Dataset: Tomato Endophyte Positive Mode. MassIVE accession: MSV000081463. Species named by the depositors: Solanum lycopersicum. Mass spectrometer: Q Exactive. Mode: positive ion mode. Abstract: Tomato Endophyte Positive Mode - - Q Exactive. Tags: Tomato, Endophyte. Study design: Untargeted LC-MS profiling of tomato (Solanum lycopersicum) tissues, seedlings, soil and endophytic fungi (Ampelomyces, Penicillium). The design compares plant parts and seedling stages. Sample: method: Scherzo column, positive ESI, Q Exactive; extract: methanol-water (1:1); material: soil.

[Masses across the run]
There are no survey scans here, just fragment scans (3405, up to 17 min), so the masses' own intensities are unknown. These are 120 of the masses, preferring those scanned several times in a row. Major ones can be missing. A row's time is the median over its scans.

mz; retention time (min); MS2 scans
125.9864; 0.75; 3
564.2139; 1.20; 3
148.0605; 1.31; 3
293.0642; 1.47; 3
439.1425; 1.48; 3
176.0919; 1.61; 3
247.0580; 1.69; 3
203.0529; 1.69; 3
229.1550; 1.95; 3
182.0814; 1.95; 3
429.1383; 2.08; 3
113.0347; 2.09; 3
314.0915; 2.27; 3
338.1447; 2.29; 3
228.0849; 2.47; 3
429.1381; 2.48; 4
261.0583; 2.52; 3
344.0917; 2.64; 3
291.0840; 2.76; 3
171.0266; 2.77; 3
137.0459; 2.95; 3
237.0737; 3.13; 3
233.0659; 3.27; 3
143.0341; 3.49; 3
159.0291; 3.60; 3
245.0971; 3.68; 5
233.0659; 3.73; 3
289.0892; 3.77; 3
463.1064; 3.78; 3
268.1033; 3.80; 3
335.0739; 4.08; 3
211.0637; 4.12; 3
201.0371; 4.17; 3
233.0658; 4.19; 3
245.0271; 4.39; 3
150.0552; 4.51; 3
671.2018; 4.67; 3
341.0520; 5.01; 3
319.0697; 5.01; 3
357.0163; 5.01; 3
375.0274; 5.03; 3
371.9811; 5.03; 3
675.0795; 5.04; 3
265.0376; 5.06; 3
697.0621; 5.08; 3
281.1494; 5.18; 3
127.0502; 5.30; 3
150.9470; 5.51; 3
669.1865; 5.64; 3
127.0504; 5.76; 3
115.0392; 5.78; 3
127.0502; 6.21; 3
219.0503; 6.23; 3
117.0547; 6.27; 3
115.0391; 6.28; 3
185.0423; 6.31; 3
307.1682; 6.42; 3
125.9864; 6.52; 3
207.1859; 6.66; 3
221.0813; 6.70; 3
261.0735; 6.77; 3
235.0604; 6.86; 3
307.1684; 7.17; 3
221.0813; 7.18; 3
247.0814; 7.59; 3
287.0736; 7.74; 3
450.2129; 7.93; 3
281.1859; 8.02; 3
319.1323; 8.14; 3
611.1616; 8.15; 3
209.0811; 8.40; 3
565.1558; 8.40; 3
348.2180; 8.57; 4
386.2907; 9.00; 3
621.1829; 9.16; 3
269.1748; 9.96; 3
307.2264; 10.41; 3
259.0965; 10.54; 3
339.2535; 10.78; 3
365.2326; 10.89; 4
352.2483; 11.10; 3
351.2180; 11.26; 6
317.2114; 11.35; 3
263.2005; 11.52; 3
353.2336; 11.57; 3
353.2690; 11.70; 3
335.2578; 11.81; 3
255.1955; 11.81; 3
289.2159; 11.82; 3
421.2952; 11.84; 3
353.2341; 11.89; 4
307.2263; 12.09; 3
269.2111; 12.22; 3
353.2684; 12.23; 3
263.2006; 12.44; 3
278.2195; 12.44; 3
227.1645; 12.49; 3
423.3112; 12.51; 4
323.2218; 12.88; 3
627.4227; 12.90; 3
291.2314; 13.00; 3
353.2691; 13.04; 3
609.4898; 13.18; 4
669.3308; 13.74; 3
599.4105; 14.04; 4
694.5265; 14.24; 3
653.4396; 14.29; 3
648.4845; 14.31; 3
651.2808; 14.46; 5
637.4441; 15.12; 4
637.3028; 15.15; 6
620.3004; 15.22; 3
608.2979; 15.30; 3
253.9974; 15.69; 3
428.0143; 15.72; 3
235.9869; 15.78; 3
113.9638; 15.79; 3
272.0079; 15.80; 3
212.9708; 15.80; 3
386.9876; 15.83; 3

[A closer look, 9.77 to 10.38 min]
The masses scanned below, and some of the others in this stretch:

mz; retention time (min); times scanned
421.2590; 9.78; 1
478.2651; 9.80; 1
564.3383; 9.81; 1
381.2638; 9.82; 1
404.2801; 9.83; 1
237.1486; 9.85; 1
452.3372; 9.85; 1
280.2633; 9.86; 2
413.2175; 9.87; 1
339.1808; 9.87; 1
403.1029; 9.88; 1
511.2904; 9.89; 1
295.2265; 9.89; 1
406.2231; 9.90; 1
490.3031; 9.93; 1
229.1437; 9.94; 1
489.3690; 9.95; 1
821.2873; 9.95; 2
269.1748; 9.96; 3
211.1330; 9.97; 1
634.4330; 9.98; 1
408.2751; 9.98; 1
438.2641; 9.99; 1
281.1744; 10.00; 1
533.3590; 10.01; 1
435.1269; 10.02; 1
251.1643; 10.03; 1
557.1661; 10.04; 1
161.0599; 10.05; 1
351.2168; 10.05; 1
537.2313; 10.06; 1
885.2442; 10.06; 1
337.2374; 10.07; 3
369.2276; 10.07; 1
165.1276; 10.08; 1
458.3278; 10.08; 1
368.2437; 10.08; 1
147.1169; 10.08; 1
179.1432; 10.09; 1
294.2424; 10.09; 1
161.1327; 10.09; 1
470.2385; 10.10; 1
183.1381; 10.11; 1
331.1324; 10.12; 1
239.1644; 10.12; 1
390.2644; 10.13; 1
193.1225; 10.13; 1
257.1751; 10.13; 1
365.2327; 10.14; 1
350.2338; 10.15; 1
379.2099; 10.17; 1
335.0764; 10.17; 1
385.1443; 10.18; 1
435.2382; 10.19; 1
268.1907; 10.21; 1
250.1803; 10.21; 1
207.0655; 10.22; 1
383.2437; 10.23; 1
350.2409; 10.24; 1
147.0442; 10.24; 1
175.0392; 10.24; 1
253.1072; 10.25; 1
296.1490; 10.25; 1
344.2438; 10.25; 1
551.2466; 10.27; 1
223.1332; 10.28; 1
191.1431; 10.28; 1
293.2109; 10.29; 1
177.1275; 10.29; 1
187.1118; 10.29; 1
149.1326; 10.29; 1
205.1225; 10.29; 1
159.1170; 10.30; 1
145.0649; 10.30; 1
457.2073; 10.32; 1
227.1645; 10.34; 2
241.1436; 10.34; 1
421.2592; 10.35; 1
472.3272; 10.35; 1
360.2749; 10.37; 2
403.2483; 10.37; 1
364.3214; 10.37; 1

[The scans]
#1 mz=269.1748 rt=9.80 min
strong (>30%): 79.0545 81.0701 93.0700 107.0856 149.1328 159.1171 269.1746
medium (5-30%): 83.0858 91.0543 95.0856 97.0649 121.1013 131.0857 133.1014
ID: Composition C15H25O4+; not identified further. (p = 1.00).
Peak assignments:
79.0545 C6H7+
81.0701 C6H9+
83.0858 C6H11+
91.0543 C7H7+
93.0700 C7H9+
95.0856 C7H11+
97.0649 C6H9O+
107.0856 C8H11+
121.1013 C9H13+
131.0857 C10H11+
133.1014 C10H13+
149.1328 C11H17+
159.1171 C12H15+
269.1746 C15H25O4+ precursor

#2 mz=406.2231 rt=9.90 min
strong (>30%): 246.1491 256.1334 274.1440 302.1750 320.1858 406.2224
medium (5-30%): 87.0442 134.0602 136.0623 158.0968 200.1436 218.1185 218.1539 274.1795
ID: Tentative composition C22H32NO6+. (p = 0.59).
Peak assignments:
87.0442 C4H7O2+
134.0602 C8H8NO+
158.0968 C11H12N+
200.1436 C14H18N+
218.1185 C13H16NO2+
218.1539 C14H20NO+
246.1491 C15H20NO2+
256.1334 C16H18NO2+
274.1440 C16H20NO3+
274.1795 C17H24NO2+
302.1750 C18H24NO3+
320.1858 C18H26NO4+
406.2224 C22H32NO6+ precursor

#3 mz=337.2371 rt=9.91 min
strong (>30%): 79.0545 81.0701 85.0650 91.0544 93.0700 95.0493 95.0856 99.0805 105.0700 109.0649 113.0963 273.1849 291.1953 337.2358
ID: Level 3: related to the [M+H]+ ion of Oxandrolone, CC12COC(=O)CC1CCC1C2CCC2(C)C1CCC2(C)O, with +CH2O (+30.0106 Da). Likely C20H32O4, observed as [M+H]+. Treat the relationship as a lead only.
Peak assignments:
79.0545 C6H7+
81.0701 C6H9+
85.0650 C5H9O+
91.0544 C7H7+
93.0700 C7H9+
95.0493 C6H7O+
95.0856 C7H11+
99.0805 C6H11O+
105.0700 C8H9+
109.0649 C7H9O+
337.2358 C20H33O4+ precursor

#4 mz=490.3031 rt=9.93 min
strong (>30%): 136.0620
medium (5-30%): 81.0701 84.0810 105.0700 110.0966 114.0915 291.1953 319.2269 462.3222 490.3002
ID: Low-mass fragments fit 136.0620 C5H6N5+, 114.0915 C6H12NO+, 110.0966 C7H12N+, 105.0700 C8H9+, 84.0810 C5H10N+, 81.0701 C6H9+. Possible markers: 136.0620 (protonated adenine), 84.0810 (lysine or pipecolate immonium). Formula candidates: C25H40N5O5+, score 0.31.

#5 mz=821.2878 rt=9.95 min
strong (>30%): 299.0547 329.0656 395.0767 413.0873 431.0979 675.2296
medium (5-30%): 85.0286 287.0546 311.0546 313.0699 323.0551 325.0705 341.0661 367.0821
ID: Tentative composition C39H49O19+. (p = 0.63).
Peak assignments:
85.0286 C4H5O2+
287.0546 C15H11O6+
299.0547 C16H11O6+
311.0546 C17H11O6+
313.0699 C17H13O6+
323.0551 C18H11O6+
325.0705 C18H13O6+
329.0656 C17H13O7+
341.0661 C18H13O7+
367.0821 C20H15O7+
395.0767 C21H15O8+
413.0873 C21H17O9+
431.0979 C21H19O10+
675.2296 C33H39O15+

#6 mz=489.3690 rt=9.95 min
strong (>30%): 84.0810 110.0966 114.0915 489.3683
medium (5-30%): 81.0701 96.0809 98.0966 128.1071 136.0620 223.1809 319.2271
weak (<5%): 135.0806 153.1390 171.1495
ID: Tentative composition C29H49N2O4+. (p = 0.79).
Peak assignments:
81.0701 C6H9+
84.0810 C5H10N+
96.0809 C6H10N+
98.0966 C6H12N+
110.0966 C7H12N+
114.0915 C6H12NO+
128.1071 C7H14NO+
135.0806 C9H11O+
153.1390 C9H17N2+
171.1495 C9H19N2O+
223.1809 C13H23N2O+
319.2271 C20H31O3+
489.3683 C29H49N2O4+ precursor

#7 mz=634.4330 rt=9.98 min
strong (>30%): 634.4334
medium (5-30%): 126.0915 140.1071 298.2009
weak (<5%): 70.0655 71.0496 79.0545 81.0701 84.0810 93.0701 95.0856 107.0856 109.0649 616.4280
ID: Formula candidates: C36H60NO8+, score 0.62. Assuming C36H60NO8+: fragments: 298.2009 C16H28NO4+, 140.1071 C8H14NO+, 126.0915 C7H12NO+, 109.0649 C7H9O+, 107.0856 C8H11+, 95.0856 C7H11+, 93.0701 C7H9+, 84.0810 C5H10N+, 81.0701 C6H9+, 79.0545 C6H7+, 71.0496 C4H7O+, 70.0655 C4H8N+.

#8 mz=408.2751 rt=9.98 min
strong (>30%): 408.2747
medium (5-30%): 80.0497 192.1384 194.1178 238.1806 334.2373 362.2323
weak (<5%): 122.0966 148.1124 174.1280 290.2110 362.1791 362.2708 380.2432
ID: Likely formula C23H37NO5 ([M+H]+, ion C23H38NO5+). (p = 0.81).
Peak assignments:
80.0497 C5H6N+
122.0966 C8H12N+
148.1124 C10H14N+
174.1280 C12H16N+
192.1384 C12H18NO+
194.1178 C11H16NO2+
238.1806 C14H24NO2+
290.2110 C18H28NO2+
334.2373 C20H32NO3+
362.2323 C21H32NO4+
362.2708 C22H36NO3+
380.2432 C21H34NO5+
408.2747 C23H38NO5+ precursor

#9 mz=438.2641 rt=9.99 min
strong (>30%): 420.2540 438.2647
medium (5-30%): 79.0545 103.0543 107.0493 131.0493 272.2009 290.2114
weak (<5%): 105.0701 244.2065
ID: Tentative composition C27H36NO4+. (p = 0.84).
Peak assignments:
79.0545 C6H7+
103.0543 C8H7+
105.0701 C8H9+
107.0493 C7H7O+
131.0493 C9H7O+
244.2065 C17H26N+
272.2009 C18H26NO+
290.2114 C18H28NO2+
420.2540 C27H34NO3+
438.2647 C27H36NO4+ precursor

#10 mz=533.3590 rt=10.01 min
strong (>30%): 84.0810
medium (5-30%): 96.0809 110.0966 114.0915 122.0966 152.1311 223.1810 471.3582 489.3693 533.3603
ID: Composition C30H49N2O6+; not identified further. (p = 0.98).
Peak assignments:
84.0810 C5H10N+
96.0809 C6H10N+
110.0966 C7H12N+
114.0915 C6H12NO+
122.0966 C8H12N+
223.1810 C13H23N2O+
471.3582 C29H47N2O3+
489.3693 C29H49N2O4+
533.3603 C30H49N2O6+ precursor

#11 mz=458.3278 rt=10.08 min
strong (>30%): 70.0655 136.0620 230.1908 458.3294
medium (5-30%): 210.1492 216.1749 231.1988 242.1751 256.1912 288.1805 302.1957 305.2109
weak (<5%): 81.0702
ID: Tentative composition C28H44NO4+. The call may need more than this one scan. (p = 0.61).
Peak assignments:
81.0702 C6H9+
210.1492 C12H20NO2+
216.1749 C15H22N+
230.1908 C16H24N+
242.1751 C13H24NO3+
256.1912 C14H26NO3+
305.2109 C19H29O3+
458.3294 C28H44NO4+ precursor

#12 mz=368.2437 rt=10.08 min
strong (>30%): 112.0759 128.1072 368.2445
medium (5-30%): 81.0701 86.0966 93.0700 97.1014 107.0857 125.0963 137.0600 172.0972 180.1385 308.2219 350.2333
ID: Composition C20H34NO5+; not identified further. (p = 0.98).
Peak assignments:
81.0701 C6H9+
86.0966 C5H12N+
93.0700 C7H9+
97.1014 C7H13+
107.0857 C8H11+
112.0759 C6H10NO+
125.0963 C8H13O+
128.1072 C7H14NO+
137.0600 C8H9O2+
172.0972 C8H14NO3+
180.1385 C11H18NO+
308.2219 C18H30NO3+
350.2333 C20H32NO4+
368.2445 C20H34NO5+ precursor

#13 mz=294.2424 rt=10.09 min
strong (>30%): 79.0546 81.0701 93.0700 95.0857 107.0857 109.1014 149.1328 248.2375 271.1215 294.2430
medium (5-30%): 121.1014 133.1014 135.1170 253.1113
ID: Composition C18H32NO2+; not identified further. (p = 1.00).
Peak assignments:
79.0546 C6H7+
81.0701 C6H9+
93.0700 C7H9+
95.0857 C7H11+
107.0857 C8H11+
109.1014 C8H13+
121.1014 C9H13+
133.1014 C10H13+
135.1170 C10H15+
149.1328 C11H17+
248.2375 C17H30N+
294.2430 C18H32NO2+ precursor
Chance of each structure for C18H31NO2 [M+H]+:
2-aminooctadeca-9,12,15-trienoic acid, CCC=CCC=CCC=CCCCCCCC(N)C(=O)O, p=0.14
something else, p=0.86

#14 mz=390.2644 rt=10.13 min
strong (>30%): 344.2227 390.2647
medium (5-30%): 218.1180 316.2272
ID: Tentative composition C23H36NO4+. (p = 0.88).
Peak assignments:
218.1180 C13H16NO2+
316.2272 C20H30NO2+
344.2227 C21H30NO3+
390.2647 C23H36NO4+ precursor

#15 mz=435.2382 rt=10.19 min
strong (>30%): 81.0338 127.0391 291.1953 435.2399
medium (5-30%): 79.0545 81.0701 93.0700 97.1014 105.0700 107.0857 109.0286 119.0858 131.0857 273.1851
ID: Tentative composition C24H35O7+. (p = 0.87).
Peak assignments:
79.0545 C6H7+
81.0338 C5H5O+
81.0701 C6H9+
93.0700 C7H9+
97.1014 C7H13+
105.0700 C8H9+
107.0857 C8H11+
109.0286 C6H5O2+
119.0858 C9H11+
127.0391 C6H7O3+
131.0857 C10H11+
273.1851 C18H25O2+
291.1953 C18H27O3+
435.2399 C24H35O7+ precursor

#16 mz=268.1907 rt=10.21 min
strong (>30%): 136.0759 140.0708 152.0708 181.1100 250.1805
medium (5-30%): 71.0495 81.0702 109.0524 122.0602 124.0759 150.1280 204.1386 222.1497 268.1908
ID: Likely formula C15H25NO3 ([M+H]+, ion C15H26NO3+). (p = 0.96).
Peak assignments:
71.0495 C4H7O+
81.0702 C6H9+
109.0524 C6H7NO+•
122.0602 C7H8NO+
124.0759 C7H10NO+
136.0759 C8H10NO+
140.0708 C7H10NO2+
150.1280 C10H16N+
152.0708 C8H10NO2+
181.1100 C10H15NO2+•
204.1386 C13H18NO+
222.1497 C13H20NO2+
250.1805 C15H24NO2+
268.1908 C15H26NO3+ precursor

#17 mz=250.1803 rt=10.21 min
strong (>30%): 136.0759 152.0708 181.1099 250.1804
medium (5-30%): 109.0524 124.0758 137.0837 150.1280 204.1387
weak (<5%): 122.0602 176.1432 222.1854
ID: Comes out with scan 16, and together they fit one molecule, C15H25NO3, as [M+H]+ there and [M+H-H2O]+ here. That would make the ion C15H24NO2+.
Peak assignments:
109.0524 C6H7NO+•
122.0602 C7H8NO+
124.0758 C7H10NO+
136.0759 C8H10NO+
150.1280 C10H16N+
152.0708 C8H10NO2+
176.1432 C12H18N+
181.1099 C10H15NO2+•
204.1387 C13H18NO+
222.1854 C14H24NO+
250.1804 C15H24NO2+ precursor

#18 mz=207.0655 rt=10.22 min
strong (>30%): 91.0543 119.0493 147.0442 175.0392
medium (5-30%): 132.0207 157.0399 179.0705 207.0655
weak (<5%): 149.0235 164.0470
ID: Composition C11H11O4+; not identified further. (p = 1.00). Likely class: Cinnamic acids and derivatives.
Peak assignments:
91.0543 C7H7+
119.0493 C8H7O+
147.0442 C9H7O2+
149.0235 C8H5O3+
175.0392 C10H7O3+
179.0705 C10H11O3+
207.0655 C11H11O4+ precursor

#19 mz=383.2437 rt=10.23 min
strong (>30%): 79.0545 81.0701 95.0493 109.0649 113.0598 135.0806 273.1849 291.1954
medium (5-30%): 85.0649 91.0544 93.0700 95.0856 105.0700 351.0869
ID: Composition C21H35O6+; not identified further. (p = 0.99).
Peak assignments:
79.0545 C6H7+
81.0701 C6H9+
85.0649 C5H9O+
91.0544 C7H7+
93.0700 C7H9+
95.0493 C6H7O+
95.0856 C7H11+
105.0700 C8H9+
109.0649 C7H9O+
113.0598 C6H9O2+
135.0806 C9H11O+
273.1849 C18H25O2+
291.1954 C18H27O3+

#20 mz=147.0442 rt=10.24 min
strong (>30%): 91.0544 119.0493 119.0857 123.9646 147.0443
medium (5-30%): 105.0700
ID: Composition C9H7O2+; not identified further. (p = 1.00).
Peak assignments:
91.0544 C7H7+
119.0493 C8H7O+
147.0443 C9H7O2+ precursor

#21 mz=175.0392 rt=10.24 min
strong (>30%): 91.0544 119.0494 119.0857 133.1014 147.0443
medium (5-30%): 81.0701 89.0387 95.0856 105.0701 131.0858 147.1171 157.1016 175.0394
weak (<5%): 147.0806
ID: Composition C10H7O3+; not identified further. Possibly formed in the source. (p = 0.91).
Peak assignments:
89.0387 C7H5+
91.0544 C7H7+
119.0494 C8H7O+
147.0443 C9H7O2+
175.0394 C10H7O3+ precursor

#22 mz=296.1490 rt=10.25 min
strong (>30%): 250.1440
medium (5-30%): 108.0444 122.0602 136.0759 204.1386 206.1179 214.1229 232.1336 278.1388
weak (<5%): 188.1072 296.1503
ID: Likely formula C15H21NO5 ([M+H]+, ion C15H22NO5+). (p = 0.87).
Peak assignments:
108.0444 C6H6NO+
122.0602 C7H8NO+
136.0759 C8H10NO+
188.1072 C12H14NO+
204.1386 C13H18NO+
206.1179 C12H16NO2+
214.1229 C14H16NO+
232.1336 C14H18NO2+
250.1440 C14H20NO3+
278.1388 C15H20NO4+
296.1503 C15H22NO5+ precursor

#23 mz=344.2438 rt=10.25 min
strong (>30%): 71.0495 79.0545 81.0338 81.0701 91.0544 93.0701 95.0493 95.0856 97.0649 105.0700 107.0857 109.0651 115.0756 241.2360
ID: Composition C18H34NO5+; not identified further. (p = 0.99).
Peak assignments:
71.0495 C4H7O+
79.0545 C6H7+
81.0338 C5H5O+
81.0701 C6H9+
91.0544 C7H7+
93.0701 C7H9+
95.0493 C6H7O+
95.0856 C7H11+
97.0649 C6H9O+
105.0700 C8H9+
107.0857 C8H11+
109.0651 C7H9O+
115.0756 C6H11O2+

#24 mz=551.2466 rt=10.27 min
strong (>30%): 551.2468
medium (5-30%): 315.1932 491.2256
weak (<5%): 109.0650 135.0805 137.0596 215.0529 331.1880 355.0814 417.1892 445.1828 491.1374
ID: Likely formula C26H40O11 ([M+Na]+, ion C26H40NaO11+). (p = 0.97).
Peak assignments:
109.0650 C7H9O+
135.0805 C9H11O+
137.0596 C8H9O2+
215.0529 C7H12NaO6+
315.1932 C18H28NaO3+
331.1880 C18H28NaO4+
417.1892 C21H30NaO7+
445.1828 C22H30NaO8+
491.2256 C24H36NaO9+
551.2468 C26H40NaO11+ precursor

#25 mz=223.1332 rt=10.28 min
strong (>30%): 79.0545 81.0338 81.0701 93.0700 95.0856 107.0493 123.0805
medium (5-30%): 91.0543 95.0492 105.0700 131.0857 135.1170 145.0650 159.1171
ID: Composition C13H19O3+; not identified further. (p = 1.00).
Peak assignments:
79.0545 C6H7+
81.0338 C5H5O+
81.0701 C6H9+
91.0543 C7H7+
93.0700 C7H9+
95.0492 C6H7O+
95.0856 C7H11+
105.0700 C8H9+
107.0493 C7H7O+
123.0805 C8H11O+
131.0857 C10H11+
135.1170 C10H15+
145.0650 C10H9O+
159.1171 C12H15+

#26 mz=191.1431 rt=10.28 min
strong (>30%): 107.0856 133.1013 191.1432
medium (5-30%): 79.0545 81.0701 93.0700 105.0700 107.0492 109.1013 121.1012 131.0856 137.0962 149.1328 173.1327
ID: Composition C13H19O+; not identified further. (p = 1.00).
Peak assignments:
79.0545 C6H7+
81.0701 C6H9+
93.0700 C7H9+
105.0700 C8H9+
107.0492 C7H7O+
107.0856 C8H11+
109.1013 C8H13+
121.1012 C9H13+
131.0856 C10H11+
133.1013 C10H13+
137.0962 C9H13O+
149.1328 C11H17+
173.1327 C13H17+
191.1432 C13H19O+ precursor

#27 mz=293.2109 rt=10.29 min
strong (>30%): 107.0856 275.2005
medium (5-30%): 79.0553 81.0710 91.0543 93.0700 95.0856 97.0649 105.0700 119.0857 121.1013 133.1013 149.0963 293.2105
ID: Composition C18H29O3+; not identified further. (p = 0.99). Likely class: Fatty Acyls. Possibly formed in the source.
Peak assignments:
79.0553 C6H7+
81.0710 C6H9+
91.0543 C7H7+
93.0700 C7H9+
95.0856 C7H11+
97.0649 C6H9O+
105.0700 C8H9+
107.0856 C8H11+
119.0857 C9H11+
121.1013 C9H13+
133.1013 C10H13+
149.0963 C10H13O+
275.2005 C18H27O2+
293.2105 C18H29O3+ precursor

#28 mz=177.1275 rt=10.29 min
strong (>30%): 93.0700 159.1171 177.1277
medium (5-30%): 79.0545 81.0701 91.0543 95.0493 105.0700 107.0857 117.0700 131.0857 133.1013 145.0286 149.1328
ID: Composition C12H17O+; not identified further. (p = 1.00).
Peak assignments:
79.0545 C6H7+
81.0701 C6H9+
91.0543 C7H7+
93.0700 C7H9+
95.0493 C6H7O+
105.0700 C8H9+
107.0857 C8H11+
117.0700 C9H9+
131.0857 C10H11+
133.1013 C10H13+
149.1328 C11H17+
159.1171 C12H15+
177.1277 C12H17O+ precursor

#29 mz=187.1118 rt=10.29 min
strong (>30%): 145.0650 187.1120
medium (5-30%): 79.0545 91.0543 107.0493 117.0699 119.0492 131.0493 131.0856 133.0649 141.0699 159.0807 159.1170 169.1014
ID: Composition C13H15O+; not identified further. (p = 0.99).
Peak assignments:
79.0545 C6H7+
91.0543 C7H7+
107.0493 C7H7O+
117.0699 C9H9+
119.0492 C8H7O+
131.0493 C9H7O+
131.0856 C10H11+
133.0649 C9H9O+
141.0699 C11H9+
145.0650 C10H9O+
159.0807 C11H11O+
159.1170 C12H15+
169.1014 C13H13+
187.1120 C13H15O+ precursor

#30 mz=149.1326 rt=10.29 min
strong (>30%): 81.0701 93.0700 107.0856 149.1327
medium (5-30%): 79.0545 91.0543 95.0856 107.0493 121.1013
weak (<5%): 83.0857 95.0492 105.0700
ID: Composition C11H17+; not identified further. (p = 1.00).
Peak assignments:
79.0545 C6H7+
81.0701 C6H9+
83.0857 C6H11+
91.0543 C7H7+
93.0700 C7H9+
95.0856 C7H11+
105.0700 C8H9+
107.0856 C8H11+
121.1013 C9H13+
149.1327 C11H17+ precursor

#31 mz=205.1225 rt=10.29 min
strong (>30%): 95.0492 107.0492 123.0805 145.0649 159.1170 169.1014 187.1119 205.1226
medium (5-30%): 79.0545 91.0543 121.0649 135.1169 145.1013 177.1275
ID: Composition C13H17O2+; not identified further. (p = 0.99).
Peak assignments:
79.0545 C6H7+
91.0543 C7H7+
95.0492 C6H7O+
107.0492 C7H7O+
121.0649 C8H9O+
123.0805 C8H11O+
135.1169 C10H15+
145.0649 C10H9O+
145.1013 C11H13+
159.1170 C12H15+
169.1014 C13H13+
177.1275 C12H17O+
187.1119 C13H15O+
205.1226 C13H17O2+ precursor

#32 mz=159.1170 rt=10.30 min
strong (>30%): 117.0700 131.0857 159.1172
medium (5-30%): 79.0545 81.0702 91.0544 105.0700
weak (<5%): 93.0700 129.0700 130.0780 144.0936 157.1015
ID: Composition C12H15+; not identified further. (p = 1.00).
Peak assignments:
79.0545 C6H7+
81.0702 C6H9+
91.0544 C7H7+
93.0700 C7H9+
105.0700 C8H9+
117.0700 C9H9+
129.0700 C10H9+
131.0857 C10H11+
159.1172 C12H15+ precursor

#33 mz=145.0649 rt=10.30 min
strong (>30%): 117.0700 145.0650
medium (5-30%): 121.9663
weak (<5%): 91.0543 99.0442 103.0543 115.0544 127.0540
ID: Composition C10H9O+; not identified further. (p = 1.00).
Peak assignments:
91.0543 C7H7+
103.0543 C8H7+
115.0544 C9H7+
117.0700 C9H9+
127.0540 C10H7+
145.0650 C10H9O+ precursor

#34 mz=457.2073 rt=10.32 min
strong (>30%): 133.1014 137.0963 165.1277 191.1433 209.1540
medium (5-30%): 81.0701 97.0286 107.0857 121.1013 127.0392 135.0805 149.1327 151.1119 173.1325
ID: Likely formula C22H32O10 ([M+H]+, ion C22H33O10+). (p = 0.95). Likely class: Fatty Acyls.
Peak assignments:
81.0701 C6H9+
97.0286 C5H5O2+
107.0857 C8H11+
121.1013 C9H13+
127.0392 C6H7O3+
133.1014 C10H13+
135.0805 C9H11O+
137.0963 C9H13O+
149.1327 C11H17+
151.1119 C10H15O+
165.1277 C11H17O+
173.1325 C13H17+
191.1433 C13H19O+
209.1540 C13H21O2+
Chance of each structure for C22H32O10 [M+H]+:
CC1=CC(=O)CC(C)(C)C1C=CC(C)OC1OC(COC(=O)CC(=O)O)C(O)C(O)C1O (in silico), p=0.19
something else, p=0.81

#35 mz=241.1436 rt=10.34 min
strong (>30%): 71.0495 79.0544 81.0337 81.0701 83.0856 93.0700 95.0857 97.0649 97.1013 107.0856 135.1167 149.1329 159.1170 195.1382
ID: Tentatively the lipid FA 13:3;O2 (C13H20O4, [M+H]+). (p = 0.50).
Peak assignments:
71.0495 C4H7O+
79.0544 C6H7+
81.0337 C5H5O+
81.0701 C6H9+
83.0856 C6H11+
93.0700 C7H9+
95.0857 C7H11+
97.0649 C6H9O+
97.1013 C7H13+
107.0856 C8H11+
135.1167 C10H15+
149.1329 C11H17+
159.1170 C12H15+
195.1382 C12H19O2+

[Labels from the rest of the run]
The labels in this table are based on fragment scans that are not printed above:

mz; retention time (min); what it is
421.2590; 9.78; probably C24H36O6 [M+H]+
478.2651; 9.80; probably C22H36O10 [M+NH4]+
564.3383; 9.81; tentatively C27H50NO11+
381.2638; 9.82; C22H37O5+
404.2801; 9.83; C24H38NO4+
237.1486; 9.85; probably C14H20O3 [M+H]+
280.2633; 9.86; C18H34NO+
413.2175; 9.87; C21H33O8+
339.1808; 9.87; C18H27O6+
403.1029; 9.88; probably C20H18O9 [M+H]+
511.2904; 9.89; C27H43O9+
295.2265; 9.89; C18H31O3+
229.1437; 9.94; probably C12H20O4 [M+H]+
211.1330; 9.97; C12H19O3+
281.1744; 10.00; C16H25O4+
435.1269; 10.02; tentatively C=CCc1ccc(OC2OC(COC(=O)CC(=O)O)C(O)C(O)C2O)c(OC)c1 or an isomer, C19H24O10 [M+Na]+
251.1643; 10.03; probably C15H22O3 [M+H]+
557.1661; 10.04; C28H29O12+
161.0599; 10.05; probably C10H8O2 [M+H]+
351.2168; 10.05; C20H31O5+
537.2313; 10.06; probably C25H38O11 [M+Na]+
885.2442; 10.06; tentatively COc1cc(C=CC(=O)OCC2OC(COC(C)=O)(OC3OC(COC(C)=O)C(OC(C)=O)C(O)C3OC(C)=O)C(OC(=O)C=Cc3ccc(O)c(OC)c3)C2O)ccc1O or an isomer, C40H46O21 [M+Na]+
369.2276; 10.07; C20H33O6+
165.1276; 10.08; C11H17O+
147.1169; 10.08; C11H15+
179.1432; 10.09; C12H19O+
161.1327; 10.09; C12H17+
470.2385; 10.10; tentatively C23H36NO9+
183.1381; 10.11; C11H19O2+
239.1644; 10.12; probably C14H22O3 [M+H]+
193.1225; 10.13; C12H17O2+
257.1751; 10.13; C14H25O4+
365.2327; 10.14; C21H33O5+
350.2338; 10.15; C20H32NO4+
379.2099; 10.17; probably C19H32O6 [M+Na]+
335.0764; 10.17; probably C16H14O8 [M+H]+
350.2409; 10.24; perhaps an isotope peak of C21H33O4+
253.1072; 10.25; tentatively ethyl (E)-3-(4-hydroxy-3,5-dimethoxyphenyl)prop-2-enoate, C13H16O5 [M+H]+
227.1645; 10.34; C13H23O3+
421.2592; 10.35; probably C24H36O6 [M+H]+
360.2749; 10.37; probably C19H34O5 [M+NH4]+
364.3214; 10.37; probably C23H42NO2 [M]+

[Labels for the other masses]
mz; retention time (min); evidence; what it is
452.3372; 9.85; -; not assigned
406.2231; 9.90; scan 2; tentatively C22H32NO6+
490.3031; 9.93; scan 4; not assigned
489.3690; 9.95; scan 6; tentatively C29H49N2O4+
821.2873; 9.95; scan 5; tentatively C39H49O19+
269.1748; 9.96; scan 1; C15H25O4+
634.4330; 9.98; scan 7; not assigned
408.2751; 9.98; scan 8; probably C23H37NO5 [M+H]+
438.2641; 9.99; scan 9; tentatively C27H36NO4+
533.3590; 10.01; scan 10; C30H49N2O6+
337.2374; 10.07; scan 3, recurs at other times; probably C20H32O4 [M+H]+ (perhaps background, or a peak's tail)
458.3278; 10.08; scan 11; tentatively C28H44NO4+
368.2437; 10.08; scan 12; C20H34NO5+
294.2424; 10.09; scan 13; C18H32NO2+
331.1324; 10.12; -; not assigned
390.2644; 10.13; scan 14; tentatively C23H36NO4+
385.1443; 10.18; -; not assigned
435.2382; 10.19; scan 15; tentatively C24H35O7+
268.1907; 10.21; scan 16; probably C15H25NO3 [M+H]+
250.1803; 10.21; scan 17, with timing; probably [M+H-H2O]+ of the molecule that gives 268.1907 (C15H25NO3)
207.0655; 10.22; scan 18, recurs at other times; C11H11O4+ (perhaps background, or a peak's tail)
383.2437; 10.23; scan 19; C21H35O6+
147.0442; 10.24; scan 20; C9H7O2+
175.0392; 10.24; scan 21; C10H7O3+
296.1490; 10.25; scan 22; probably C15H21NO5 [M+H]+
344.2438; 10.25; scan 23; C18H34NO5+
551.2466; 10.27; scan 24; probably C26H40O11 [M+Na]+
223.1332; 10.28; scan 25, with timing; probably [M+H-H2O]+ of the molecule that gives 241.1436 (tentatively FA 13:3;O2)
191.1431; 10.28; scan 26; C13H19O+
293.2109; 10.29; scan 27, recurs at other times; C18H29O3+ (perhaps background, or a peak's tail)
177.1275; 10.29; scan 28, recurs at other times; C12H17O+ (perhaps background, or a peak's tail)
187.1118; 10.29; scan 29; C13H15O+
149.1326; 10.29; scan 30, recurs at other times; C11H17+ (perhaps background, or a peak's tail)
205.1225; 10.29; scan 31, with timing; probably [M+H-2H2O]+ of the molecule that gives 241.1436 (tentatively FA 13:3;O2)
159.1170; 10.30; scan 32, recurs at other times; C12H15+ (perhaps background, or a peak's tail)
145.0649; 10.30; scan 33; C10H9O+
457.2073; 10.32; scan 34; probably C22H32O10 [M+H]+
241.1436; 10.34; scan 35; tentatively FA 13:3;O2, C13H20O4 [M+H]+
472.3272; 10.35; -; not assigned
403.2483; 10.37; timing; probably [M+H-H2O]+ of the molecule that gives 421.2592 (C24H36O6)

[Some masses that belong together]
- At 10.21 min, 2 masses probably come from one molecule, C15H25NO3: 268.1907 [M+H]+ and 250.1803 [M+H-H2O]+.
- At 10.34 min, 3 masses probably come from one molecule, tentatively FA 13:3;O2 (C13H20O4): 241.1436 [M+H]+, 223.1332 [M+H-H2O]+ and 205.1225 [M+H-2H2O]+.
- At 10.35 min, 2 masses probably come from one molecule, C24H36O6: 421.2592 [M+H]+ and 403.2483 [M+H-H2O]+.